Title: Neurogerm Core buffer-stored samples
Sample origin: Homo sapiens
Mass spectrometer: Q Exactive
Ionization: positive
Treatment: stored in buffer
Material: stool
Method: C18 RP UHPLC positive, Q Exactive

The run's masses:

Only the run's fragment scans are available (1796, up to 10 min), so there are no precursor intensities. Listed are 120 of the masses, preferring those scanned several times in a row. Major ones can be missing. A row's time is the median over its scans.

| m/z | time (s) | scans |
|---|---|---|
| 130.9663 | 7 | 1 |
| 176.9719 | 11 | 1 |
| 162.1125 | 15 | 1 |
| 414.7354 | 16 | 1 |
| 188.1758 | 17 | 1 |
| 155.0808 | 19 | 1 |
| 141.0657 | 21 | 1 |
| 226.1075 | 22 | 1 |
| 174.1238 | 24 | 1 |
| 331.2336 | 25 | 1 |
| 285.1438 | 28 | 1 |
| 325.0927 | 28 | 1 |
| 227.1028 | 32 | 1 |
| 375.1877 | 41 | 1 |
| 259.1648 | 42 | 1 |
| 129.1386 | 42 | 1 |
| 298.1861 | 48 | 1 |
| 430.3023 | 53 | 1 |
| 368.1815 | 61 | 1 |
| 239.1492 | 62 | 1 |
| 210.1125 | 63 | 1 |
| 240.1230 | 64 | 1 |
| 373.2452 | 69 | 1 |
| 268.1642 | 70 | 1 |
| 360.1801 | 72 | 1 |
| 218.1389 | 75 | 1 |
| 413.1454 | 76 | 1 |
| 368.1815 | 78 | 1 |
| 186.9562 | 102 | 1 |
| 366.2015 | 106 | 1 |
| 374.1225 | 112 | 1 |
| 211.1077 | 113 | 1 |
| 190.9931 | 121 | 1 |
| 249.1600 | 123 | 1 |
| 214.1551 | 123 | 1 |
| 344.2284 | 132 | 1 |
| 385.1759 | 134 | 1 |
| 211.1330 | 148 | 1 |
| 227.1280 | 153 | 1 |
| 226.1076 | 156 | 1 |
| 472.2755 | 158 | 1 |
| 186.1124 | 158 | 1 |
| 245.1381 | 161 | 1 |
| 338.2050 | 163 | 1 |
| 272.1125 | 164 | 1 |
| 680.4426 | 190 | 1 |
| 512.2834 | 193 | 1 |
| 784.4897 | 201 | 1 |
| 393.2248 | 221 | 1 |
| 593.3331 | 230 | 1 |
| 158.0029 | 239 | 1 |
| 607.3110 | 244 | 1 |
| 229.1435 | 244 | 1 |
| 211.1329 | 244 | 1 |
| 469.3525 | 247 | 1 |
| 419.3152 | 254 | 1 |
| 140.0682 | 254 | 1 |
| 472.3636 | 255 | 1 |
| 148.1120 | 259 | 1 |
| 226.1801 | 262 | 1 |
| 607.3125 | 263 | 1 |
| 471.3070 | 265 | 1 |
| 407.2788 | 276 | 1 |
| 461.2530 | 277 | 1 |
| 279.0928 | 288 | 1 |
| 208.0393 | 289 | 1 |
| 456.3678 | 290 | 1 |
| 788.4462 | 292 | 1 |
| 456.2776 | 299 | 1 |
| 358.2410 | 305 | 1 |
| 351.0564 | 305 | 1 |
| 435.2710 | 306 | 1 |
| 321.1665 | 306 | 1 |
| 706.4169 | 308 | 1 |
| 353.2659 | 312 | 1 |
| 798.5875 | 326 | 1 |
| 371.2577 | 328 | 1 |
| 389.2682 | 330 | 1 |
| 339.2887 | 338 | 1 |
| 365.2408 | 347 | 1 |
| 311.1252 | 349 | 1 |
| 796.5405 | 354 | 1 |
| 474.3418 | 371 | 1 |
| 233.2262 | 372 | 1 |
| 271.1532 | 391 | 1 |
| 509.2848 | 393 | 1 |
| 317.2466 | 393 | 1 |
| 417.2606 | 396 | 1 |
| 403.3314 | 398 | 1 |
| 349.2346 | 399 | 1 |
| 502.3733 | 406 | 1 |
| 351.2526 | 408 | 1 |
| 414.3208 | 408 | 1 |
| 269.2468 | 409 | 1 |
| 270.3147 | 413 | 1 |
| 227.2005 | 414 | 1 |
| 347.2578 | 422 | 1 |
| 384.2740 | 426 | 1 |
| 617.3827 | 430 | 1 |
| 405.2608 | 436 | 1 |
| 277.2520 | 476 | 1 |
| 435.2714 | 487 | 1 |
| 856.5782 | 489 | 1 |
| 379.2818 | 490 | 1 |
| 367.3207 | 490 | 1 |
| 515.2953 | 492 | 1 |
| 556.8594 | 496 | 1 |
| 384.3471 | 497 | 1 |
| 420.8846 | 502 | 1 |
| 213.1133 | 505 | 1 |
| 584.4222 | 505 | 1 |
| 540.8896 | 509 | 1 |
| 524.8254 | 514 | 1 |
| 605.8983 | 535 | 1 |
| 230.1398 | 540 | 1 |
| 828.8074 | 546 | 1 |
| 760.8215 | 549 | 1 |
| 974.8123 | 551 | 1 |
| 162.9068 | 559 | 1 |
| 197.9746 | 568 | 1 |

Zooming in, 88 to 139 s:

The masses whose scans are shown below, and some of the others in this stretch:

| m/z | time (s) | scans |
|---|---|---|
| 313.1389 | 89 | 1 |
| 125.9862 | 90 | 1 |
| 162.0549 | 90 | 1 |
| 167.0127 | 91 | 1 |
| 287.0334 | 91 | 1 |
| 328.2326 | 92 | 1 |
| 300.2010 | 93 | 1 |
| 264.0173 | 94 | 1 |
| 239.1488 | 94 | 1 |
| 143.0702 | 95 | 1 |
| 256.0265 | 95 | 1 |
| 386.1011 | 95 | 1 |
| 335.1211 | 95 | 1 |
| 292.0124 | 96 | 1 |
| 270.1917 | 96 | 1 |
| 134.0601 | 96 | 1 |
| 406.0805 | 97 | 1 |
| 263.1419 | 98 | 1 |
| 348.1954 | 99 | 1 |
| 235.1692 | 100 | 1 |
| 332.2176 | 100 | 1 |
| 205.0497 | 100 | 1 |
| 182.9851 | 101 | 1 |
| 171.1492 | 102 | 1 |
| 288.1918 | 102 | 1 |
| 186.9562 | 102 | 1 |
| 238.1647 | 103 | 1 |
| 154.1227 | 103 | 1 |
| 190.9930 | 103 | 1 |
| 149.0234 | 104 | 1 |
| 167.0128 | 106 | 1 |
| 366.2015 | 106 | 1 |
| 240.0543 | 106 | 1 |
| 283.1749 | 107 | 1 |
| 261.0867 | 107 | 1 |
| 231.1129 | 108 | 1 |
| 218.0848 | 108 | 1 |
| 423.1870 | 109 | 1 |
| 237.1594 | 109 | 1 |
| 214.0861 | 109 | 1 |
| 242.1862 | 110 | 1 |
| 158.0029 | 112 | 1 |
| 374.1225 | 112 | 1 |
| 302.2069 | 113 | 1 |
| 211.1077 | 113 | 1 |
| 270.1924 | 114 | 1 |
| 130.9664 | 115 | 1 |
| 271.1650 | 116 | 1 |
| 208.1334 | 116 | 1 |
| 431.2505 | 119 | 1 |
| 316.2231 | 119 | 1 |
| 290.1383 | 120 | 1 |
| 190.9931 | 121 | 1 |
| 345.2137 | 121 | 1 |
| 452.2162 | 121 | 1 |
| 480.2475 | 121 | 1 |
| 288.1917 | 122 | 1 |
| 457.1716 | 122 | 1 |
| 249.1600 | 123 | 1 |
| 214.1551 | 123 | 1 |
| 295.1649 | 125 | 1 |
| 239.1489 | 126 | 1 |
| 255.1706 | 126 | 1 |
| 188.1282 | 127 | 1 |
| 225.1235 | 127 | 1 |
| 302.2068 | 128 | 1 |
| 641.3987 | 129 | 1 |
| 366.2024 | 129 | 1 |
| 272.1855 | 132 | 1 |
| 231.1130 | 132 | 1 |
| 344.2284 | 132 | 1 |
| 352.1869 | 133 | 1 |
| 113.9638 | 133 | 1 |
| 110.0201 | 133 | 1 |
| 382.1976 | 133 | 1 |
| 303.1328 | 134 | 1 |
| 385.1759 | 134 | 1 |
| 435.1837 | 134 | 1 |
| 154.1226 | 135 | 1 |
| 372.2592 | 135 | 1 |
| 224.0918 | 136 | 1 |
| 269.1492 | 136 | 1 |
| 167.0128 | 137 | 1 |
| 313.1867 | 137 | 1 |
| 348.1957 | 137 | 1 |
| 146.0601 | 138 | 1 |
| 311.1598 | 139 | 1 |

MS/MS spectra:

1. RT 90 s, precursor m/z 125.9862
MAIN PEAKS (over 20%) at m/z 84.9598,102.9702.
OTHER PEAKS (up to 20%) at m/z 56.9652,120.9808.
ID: Probably not a sample metabolite as such: calcium adduct ion, CaC3H4NO2+.

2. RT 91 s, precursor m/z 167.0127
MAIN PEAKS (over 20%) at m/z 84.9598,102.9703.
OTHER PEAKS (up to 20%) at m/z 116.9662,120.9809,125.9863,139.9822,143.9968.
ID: Reads as inorganic or metal-containing ion.

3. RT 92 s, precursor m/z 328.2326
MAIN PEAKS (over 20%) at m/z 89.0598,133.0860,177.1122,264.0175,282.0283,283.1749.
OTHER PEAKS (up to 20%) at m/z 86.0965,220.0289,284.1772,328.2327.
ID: [M+NH4]+ of C14H30O7; best candidate, uncertain: CCOCCOCCOCCOCCOCCOCCO.
Structure candidates for C14H30O7 [M+NH4]+, most likely first:
CCOCCOCCOCCOCCOCCOCCO, p=0.60
something else, p=0.40
Annotated peaks:
328.2327 C14H34NO7+ precursor
283.1749 C12H27O7+ (loss of C2H7N)
177.1122 C8H17O4+
133.0860 C6H13O3+
89.0598 C4H9O2+

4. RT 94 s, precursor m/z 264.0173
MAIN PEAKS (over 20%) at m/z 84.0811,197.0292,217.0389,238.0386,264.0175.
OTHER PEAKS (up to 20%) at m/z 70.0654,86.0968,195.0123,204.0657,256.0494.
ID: Low-mass fragments fit 70.0654 C4H8N+. Possible markers: 70.0654 (proline immonium).

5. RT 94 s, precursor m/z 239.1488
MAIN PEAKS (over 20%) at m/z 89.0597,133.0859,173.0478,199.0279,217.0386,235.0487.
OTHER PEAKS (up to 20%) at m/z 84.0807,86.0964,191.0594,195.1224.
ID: Composition C10H23O6+; not identified further. Some main peaks are unassigned, so the spectrum may be mixed.

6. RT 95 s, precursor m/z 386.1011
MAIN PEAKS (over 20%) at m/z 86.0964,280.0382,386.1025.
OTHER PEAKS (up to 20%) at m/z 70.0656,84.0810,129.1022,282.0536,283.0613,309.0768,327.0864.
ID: Low-mass fragments fit 86.0964 C5H12N+, 84.0810 C5H10N+, 70.0656 C4H8N+. Possible markers: 86.0964 (leucine or isoleucine immonium), 84.0810 (lysine or pipecolate immonium), 70.0656 (proline immonium).

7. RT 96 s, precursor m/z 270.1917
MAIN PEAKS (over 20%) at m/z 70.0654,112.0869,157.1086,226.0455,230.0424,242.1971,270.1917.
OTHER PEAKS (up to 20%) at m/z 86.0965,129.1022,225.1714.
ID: Ion C12H24N5O2+, likely [M+H]+ of C12H23N5O2; structure open. Class: Carboxylic acids and derivatives. This scan alone may not settle the call.
Structure candidates for C12H23N5O2 [M+H]+, most likely first:
cyclo(L-Leu-Arg), CC(C)CC1NC(=O)C(CCCNC(=N)N)NC1=O, p=0.44
CCC(C)C1NC(=O)C(CCCNC(=N)N)NC1=O (in silico), p=0.04
something else, p=0.52
Annotated peaks:
270.1917 C12H24N5O2+ precursor
242.1971 C11H24N5O+ (loss of CO)
225.1714 C11H21N4O+ (loss of CH3NO)
157.1086 C6H13N4O+
129.1022 C6H13N2O+
112.0869 C5H10N3+
86.0965 C5H12N+
70.0654 C4H8N+

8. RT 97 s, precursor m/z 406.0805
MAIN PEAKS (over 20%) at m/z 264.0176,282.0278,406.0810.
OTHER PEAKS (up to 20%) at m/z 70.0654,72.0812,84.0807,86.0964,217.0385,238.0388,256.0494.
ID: Formula candidates: C15H22NO8P2+, score 0.58. Under C15H22NO8P2+: fragment formulas: 282.0278 C8H14NO6P2+, 264.0176 C8H12NO5P2+, 238.0388 C7H14NO4P2+, 217.0385 C5H15O5P2+, 86.0964 C5H12N+, 84.0807 C5H10N+, 72.0812 C4H10N+, 70.0654 C4H8N+.

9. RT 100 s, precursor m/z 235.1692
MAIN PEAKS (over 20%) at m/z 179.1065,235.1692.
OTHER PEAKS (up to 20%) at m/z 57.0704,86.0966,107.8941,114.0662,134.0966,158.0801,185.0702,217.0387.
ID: Precursor loses C4H8 to 179.1065. Low-mass fragments fit 86.0966 C5H12N+, 57.0704 C4H9+. Possible markers: 86.0966 (leucine or isoleucine immonium).

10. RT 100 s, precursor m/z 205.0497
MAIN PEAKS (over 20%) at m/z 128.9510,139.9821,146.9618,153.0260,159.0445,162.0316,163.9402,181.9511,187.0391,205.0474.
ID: Precursor loses H2O to 187.0391, CH2O2 to 159.0445.

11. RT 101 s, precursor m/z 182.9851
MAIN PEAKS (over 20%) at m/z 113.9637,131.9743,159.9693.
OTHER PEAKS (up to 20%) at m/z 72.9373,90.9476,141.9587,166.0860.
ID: Reads as inorganic or metal-containing ion.

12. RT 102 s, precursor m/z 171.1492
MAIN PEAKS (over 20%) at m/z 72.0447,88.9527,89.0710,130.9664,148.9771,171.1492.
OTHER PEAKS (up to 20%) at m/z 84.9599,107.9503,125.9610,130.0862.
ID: Ion formula probably C9H19N2O+.

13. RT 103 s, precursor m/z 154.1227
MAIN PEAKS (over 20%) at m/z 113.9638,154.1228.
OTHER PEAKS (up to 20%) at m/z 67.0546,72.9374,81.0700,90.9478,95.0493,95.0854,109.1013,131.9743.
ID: Composition C9H16NO+; not identified further.

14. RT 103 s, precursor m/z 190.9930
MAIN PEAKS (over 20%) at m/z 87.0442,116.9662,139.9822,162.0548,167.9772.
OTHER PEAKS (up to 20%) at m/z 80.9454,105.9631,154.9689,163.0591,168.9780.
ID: Reads as inorganic or metal-containing ion.

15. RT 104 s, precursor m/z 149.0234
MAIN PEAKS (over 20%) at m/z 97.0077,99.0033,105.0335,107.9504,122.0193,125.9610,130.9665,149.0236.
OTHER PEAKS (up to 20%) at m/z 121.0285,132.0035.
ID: Ion formula probably C8H5O3+. This spectrum alone may not be enough to confirm it.

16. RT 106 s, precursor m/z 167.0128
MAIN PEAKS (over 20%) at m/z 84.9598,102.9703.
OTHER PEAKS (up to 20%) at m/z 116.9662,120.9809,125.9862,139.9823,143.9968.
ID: Reads as inorganic or metal-containing ion.

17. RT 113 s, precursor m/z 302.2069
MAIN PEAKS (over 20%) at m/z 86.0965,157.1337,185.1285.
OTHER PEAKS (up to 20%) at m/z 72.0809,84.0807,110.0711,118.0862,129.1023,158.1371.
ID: [M+H]+ of C14H27N3O4; a weak lead is Ala-Ile-Val, CCC(C)C(NC(=O)C(C)N)C(=O)NC(C(=O)O)C(C)C or something close to it.
Annotated peaks:
185.1285 C9H17N2O2+
157.1337 C8H17N2O+
129.1023 C6H13N2O+
118.0862 C5H12NO2+
110.0711 C5H8N3+
86.0965 C5H12N+
84.0807 C5H10N+
72.0809 C4H10N+

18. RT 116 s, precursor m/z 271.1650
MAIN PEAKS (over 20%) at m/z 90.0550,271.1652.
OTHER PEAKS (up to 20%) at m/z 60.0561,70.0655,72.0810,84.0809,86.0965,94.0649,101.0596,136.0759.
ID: Ion C13H23N2O4+, likely [M+H]+ of C13H22N2O4; structure open.
Annotated peaks:
271.1652 C13H23N2O4+ precursor
136.0759 C8H10NO+
101.0596 C5H9O2+
94.0649 C6H8N+
90.0550 C3H8NO2+
86.0965 C5H12N+
84.0809 C5H10N+
72.0810 C4H10N+
70.0655 C4H8N+

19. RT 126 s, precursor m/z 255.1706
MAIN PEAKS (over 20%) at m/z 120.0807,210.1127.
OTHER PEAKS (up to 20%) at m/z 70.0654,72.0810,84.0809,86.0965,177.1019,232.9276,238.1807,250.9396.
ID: Ion formula probably C13H23N2O3+.
Annotated peaks:
210.1127 C11H16NO3+ (loss of C2H7N)
177.1019 C10H13N2O+
120.0807 C8H10N+
86.0965 C5H12N+
84.0809 C5H10N+
72.0810 C4H10N+
70.0654 C4H8N+

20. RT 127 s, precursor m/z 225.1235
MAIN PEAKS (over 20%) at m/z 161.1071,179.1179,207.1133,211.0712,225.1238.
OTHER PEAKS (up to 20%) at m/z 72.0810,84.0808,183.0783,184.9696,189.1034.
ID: Ion C11H17N2O3+, likely [M+H]+ of C11H16N2O3; structure open.
Annotated peaks:
225.1238 C11H17N2O3+ precursor
207.1133 C11H15N2O2+ (loss of H2O)
179.1179 C10H15N2O+ (loss of CH2O2)
161.1071 C10H13N2+ (loss of CH2O2 + H2O)
84.0808 C5H10N+
72.0810 C4H10N+

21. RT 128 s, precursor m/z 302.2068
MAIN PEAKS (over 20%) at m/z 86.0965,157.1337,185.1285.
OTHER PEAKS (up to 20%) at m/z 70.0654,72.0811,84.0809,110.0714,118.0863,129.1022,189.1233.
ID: [M+H]+ of C14H27N3O4; a weak lead is Ala-Ile-Val, CCC(C)C(NC(=O)C(C)N)C(=O)NC(C(=O)O)C(C)C or something close to it.
Annotated peaks:
189.1233 C8H17N2O3+
185.1285 C9H17N2O2+
157.1337 C8H17N2O+
129.1022 C6H13N2O+
118.0863 C5H12NO2+
110.0714 C5H8N3+
86.0965 C5H12N+
84.0809 C5H10N+
72.0811 C4H10N+
70.0654 C4H8N+

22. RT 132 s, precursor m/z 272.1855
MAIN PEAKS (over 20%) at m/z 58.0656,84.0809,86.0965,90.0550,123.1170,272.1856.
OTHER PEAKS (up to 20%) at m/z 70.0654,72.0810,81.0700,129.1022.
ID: Ion C14H26NO4+, likely [M+H]+ of C14H25NO4; structure open.
Structure candidates for C14H25NO4 [M+H]+, most likely first:
CC1(C)CC(OC(=O)CCCC(=O)O)CC(C)(C)N1, p=0.28
COC(=O)CCC(=O)OC1CC(C)(C)NC(C)(C)C1, p=0.18
CC(CC(=O)OC1CC(C)(C)NC(C)(C)C1)C(=O)O, p=0.04
something else, p=0.50
Annotated peaks:
272.1856 C14H26NO4+ precursor
123.1170 C9H15+
90.0550 C3H8NO2+
86.0965 C5H12N+
84.0809 C5H10N+
81.0700 C6H9+
72.0810 C4H10N+
70.0654 C4H8N+
58.0656 C3H8N+

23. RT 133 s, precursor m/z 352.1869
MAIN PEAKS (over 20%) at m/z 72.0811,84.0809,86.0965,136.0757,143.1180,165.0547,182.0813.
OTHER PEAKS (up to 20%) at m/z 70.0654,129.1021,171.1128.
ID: Ion C17H26N3O5+, likely [M+H]+ of C17H25N3O5; structure open.
Structure candidates for C17H25N3O5 [M+H]+, most likely first:
Gly-Leu-Tyr, CC(C)CC(NC(=O)CN)C(=O)NC(Cc1ccc(O)cc1)C(=O)O, p=0.07
Gly-Ile-Tyr, CCC(C)C(NC(=O)CN)C(=O)NC(Cc1ccc(O)cc1)C(=O)O, p=0.06
Ile-Gly-Tyr, CCC(C)C(N)C(=O)NCC(=O)NC(Cc1ccc(O)cc1)C(=O)O, p=0.06
Leu-Gly-Tyr, CC(C)CC(N)C(=O)NCC(=O)NC(Cc1ccc(O)cc1)C(=O)O, p=0.05
something else, p=0.76
Annotated peaks:
182.0813 C9H12NO3+
171.1128 C8H15N2O2+
165.0547 C9H9O3+
143.1180 C7H15N2O+
136.0757 C8H10NO+
129.1021 C6H13N2O+
86.0965 C5H12N+
84.0809 C5H10N+
72.0811 C4H10N+
70.0654 C4H8N+

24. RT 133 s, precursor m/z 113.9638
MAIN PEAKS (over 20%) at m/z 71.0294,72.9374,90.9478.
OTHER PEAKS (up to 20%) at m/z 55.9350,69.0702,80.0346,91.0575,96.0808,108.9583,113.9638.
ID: Probably not a sample metabolite as such: iron adduct ion, FeC2H4NO+.

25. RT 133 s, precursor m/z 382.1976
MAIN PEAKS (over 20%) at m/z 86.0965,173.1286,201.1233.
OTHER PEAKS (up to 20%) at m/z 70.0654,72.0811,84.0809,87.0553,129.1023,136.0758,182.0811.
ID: Ion C18H28N3O6+, likely [M+H]+ of C18H27N3O6; structure open.
Annotated peaks:
201.1233 C9H17N2O3+
182.0811 C9H12NO3+
173.1286 C8H17N2O2+
136.0758 C8H10NO+
129.1023 C6H13N2O+
87.0553 C3H7N2O+
86.0965 C5H12N+
84.0809 C5H10N+
72.0811 C4H10N+
70.0654 C4H8N+

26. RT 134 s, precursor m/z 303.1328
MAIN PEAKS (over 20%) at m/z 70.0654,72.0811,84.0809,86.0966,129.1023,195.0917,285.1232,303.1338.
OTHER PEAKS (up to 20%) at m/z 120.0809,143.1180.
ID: [M+H]+ of C16H18N2O4; best candidate, uncertain: Aspergillspin B, OCC(O)C(O)CC(O)c1nccc2c1[nH]c1ccccc12. This scan alone may not settle the call.
Structure candidates for C16H18N2O4 [M+H]+, most likely first:
Aspergillspin B, OCC(O)C(O)CC(O)c1nccc2c1[nH]c1ccccc12, p=0.59
something else, p=0.41
Annotated peaks:
303.1338 C16H19N2O4+ precursor
285.1232 C16H17N2O3+ (loss of H2O)
195.0917 C13H11N2+
129.1023 C6H13N2O+
120.0809 C8H10N+
86.0966 C5H12N+
84.0809 C5H10N+
72.0811 C4H10N+
70.0654 C4H8N+

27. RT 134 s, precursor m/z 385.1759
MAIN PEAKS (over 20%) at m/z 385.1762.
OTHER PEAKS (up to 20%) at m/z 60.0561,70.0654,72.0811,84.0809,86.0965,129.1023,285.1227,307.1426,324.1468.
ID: Formula candidates: C21H25N2O5+, score 0.71. Top candidate: [M+H]+ of C21H24N2O5. Under C21H25N2O5+: peaks explained: 307.1426 C19H19N2O2+, 285.1227 C16H17N2O3+, 129.1023 C6H13N2O+, 86.0965 C5H12N+, 84.0809 C5H10N+, 72.0811 C4H10N+, 70.0654 C4H8N+.

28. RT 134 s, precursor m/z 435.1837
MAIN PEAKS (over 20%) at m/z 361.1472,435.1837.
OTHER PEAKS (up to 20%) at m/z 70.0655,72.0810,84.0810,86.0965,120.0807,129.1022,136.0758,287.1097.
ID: Low-mass fragments fit 136.0758 C8H10NO+, 120.0807 C8H10N+, 86.0965 C5H12N+, 84.0810 C5H10N+, 72.0810 C4H10N+, 70.0655 C4H8N+. Possible markers: 136.0758 (tyrosine immonium), 120.0807 (phenylalanine immonium), 86.0965 (leucine or isoleucine immonium).

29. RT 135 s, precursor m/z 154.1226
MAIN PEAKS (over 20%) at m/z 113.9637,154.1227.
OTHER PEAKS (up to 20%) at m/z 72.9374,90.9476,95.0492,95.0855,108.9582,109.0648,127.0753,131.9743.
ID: Composition C9H16NO+; not identified further.

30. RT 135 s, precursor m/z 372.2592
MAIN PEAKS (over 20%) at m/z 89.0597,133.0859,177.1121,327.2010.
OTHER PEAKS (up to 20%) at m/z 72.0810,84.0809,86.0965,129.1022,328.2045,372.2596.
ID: Ion C16H38NO8+, likely [M+NH4]+ of C16H34O8; structure open. Class: Organooxygen compounds.
Annotated peaks:
372.2596 C16H38NO8+ precursor
327.2010 C14H31O8+ (loss of C2H7N)
177.1121 C8H17O4+
133.0859 C6H13O3+
89.0597 C4H9O2+

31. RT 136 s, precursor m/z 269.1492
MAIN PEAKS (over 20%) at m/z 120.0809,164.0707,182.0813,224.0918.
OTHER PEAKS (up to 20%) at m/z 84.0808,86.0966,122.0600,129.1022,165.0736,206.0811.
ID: Ion C13H21N2O4+, likely [M+NH4]+ of C13H17NO4; structure open.
Annotated peaks:
224.0918 C11H14NO4+ (loss of C2H7N)
206.0811 C11H12NO3+
182.0813 C9H12NO3+ (loss of C4H9NO)
164.0707 C9H10NO2+
129.1022 C6H13N2O+
122.0600 C7H8NO+
120.0809 C8H10N+
86.0966 C5H12N+
84.0808 C5H10N+

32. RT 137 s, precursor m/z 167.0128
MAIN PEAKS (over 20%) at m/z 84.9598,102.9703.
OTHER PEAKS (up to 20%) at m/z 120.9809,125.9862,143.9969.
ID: Reads as inorganic or metal-containing ion.

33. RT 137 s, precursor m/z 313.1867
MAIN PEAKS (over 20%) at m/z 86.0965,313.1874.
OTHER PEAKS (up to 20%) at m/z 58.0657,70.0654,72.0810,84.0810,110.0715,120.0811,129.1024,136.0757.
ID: Ion formula probably C14H25N4O4+.
Annotated peaks:
313.1874 C14H25N4O4+ precursor
136.0757 C8H10NO+
129.1024 C6H13N2O+
120.0811 C8H10N+
110.0715 C5H8N3+
86.0965 C5H12N+
84.0810 C5H10N+
72.0810 C4H10N+
70.0654 C4H8N+
58.0657 C3H8N+

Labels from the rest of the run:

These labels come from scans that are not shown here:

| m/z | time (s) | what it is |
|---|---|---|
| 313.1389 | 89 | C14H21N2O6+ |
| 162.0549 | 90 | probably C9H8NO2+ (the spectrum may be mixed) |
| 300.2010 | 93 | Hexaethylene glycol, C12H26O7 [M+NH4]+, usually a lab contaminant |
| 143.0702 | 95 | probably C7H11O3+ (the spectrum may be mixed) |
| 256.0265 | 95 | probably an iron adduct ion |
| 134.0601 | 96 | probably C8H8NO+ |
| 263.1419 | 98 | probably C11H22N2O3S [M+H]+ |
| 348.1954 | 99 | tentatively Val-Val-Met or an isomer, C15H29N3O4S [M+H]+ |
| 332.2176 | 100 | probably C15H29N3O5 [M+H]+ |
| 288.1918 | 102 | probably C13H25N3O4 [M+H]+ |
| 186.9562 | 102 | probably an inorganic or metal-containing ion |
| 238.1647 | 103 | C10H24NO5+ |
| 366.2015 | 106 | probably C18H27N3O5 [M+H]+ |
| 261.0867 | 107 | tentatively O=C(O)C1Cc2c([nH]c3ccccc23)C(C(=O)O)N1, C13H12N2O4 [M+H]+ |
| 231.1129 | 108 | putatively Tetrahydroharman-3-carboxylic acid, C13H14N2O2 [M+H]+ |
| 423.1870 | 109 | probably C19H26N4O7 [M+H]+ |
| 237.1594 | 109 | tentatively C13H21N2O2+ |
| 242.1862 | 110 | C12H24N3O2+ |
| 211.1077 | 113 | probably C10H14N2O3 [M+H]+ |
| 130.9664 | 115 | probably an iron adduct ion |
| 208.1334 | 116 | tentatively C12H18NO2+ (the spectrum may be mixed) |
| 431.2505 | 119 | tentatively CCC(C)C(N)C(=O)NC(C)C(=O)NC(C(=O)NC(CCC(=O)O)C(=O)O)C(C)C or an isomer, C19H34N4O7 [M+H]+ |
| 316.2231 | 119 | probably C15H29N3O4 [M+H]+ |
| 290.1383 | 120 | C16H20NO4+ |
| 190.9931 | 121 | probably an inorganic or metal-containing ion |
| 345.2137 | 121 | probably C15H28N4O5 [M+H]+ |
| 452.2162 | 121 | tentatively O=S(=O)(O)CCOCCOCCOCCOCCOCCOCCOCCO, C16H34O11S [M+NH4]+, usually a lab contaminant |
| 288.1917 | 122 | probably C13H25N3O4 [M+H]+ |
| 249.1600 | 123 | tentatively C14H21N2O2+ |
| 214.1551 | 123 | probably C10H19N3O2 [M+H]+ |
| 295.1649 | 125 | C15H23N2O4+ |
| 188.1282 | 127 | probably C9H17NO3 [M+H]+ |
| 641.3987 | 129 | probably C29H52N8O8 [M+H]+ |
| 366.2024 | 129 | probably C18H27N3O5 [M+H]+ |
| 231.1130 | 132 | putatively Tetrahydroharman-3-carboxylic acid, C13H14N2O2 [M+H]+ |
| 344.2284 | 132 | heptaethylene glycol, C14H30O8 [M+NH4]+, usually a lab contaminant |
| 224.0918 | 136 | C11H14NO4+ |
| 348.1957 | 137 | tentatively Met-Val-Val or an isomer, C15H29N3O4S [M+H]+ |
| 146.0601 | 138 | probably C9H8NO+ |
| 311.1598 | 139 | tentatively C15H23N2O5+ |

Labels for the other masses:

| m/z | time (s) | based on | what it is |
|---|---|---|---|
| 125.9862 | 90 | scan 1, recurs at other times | probably a calcium adduct ion (perhaps background, or a peak's tail) |
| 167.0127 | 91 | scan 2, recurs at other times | probably an inorganic or metal-containing ion (perhaps background, or a peak's tail) |
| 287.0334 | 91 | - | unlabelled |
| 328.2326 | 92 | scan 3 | tentatively CCOCCOCCOCCOCCOCCOCCO, C14H30O7 [M+NH4]+, usually a lab contaminant |
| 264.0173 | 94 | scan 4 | unlabelled |
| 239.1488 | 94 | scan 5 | probably C10H23O6+ (the spectrum may be mixed) |
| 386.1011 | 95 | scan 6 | unlabelled |
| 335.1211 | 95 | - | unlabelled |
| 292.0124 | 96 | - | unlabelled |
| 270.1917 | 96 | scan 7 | probably C12H23N5O2 [M+H]+ |
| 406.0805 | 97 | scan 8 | unlabelled |
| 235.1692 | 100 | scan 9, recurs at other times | unlabelled (perhaps background, or a peak's tail) |
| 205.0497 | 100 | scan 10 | unlabelled |
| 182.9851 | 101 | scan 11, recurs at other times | probably an inorganic or metal-containing ion (perhaps background, or a peak's tail) |
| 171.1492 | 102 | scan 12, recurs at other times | tentatively C9H19N2O+ (perhaps background, or a peak's tail) |
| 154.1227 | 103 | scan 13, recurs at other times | probably C9H16NO+ (perhaps background, or a peak's tail) |
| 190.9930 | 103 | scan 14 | probably an inorganic or metal-containing ion |
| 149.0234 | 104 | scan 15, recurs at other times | tentatively C8H5O3+ (perhaps background, or a peak's tail) |
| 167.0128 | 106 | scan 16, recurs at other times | probably an inorganic or metal-containing ion (perhaps background, or a peak's tail) |
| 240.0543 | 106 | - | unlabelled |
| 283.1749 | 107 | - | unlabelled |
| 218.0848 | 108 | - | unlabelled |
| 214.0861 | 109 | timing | probably [M+H-NH3]+ of the molecule that gives 231.1129 (putatively Tetrahydroharman-3-carboxylic acid) |
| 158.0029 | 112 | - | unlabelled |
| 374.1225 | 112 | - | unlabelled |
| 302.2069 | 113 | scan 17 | tentatively Ala-Ile-Val or an isomer, C14H27N3O4 [M+H]+ |
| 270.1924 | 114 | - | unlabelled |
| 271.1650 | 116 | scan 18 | probably C13H22N2O4 [M+H]+ |
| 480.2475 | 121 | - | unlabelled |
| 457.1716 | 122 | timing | probably [M+Na]+ of the molecule that gives 452.2162 (tentatively O=S(=O)(O)CCOCCOCCOCCOCCOCCOCCOCCO), usually a lab contaminant |
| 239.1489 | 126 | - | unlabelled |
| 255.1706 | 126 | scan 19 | tentatively C13H23N2O3+ |
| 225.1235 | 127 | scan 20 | probably C11H16N2O3 [M+H]+ |
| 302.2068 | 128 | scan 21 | tentatively Ala-Ile-Val or an isomer, C14H27N3O4 [M+H]+ |
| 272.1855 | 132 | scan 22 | probably C14H25NO4 [M+H]+ |
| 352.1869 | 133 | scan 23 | probably C17H25N3O5 [M+H]+ |
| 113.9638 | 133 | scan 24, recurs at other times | probably an iron adduct ion (perhaps background, or a peak's tail) |
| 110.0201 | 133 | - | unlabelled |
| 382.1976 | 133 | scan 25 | probably C18H27N3O6 [M+H]+ |
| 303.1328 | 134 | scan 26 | tentatively Aspergillspin B, C16H18N2O4 [M+H]+ |
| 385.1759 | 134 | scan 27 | unlabelled |
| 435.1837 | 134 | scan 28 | unlabelled |
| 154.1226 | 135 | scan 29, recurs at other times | probably C9H16NO+ (perhaps background, or a peak's tail) |
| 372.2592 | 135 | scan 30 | probably C16H34O8 [M+NH4]+, in a PEG-type series, so probably a contaminant |
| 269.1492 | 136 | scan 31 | probably C13H17NO4 [M+NH4]+ |
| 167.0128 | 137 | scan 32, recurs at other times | probably an inorganic or metal-containing ion (perhaps background, or a peak's tail) |
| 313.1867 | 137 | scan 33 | tentatively C14H25N4O4+ |

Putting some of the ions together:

- At 108 s, 2 masses probably come from one molecule, putatively Tetrahydroharman-3-carboxylic acid (C13H14N2O2): 231.1129 [M+H]+ and 214.0861 [M+H-NH3]+.
- At 121 s, 2 masses probably come from one molecule, tentatively O=S(=O)(O)CCOCCOCCOCCOCCOCCOCCOCCO (C16H34O11S), usually a lab contaminant: 452.2162 [M+NH4]+ and 457.1716 [M+Na]+.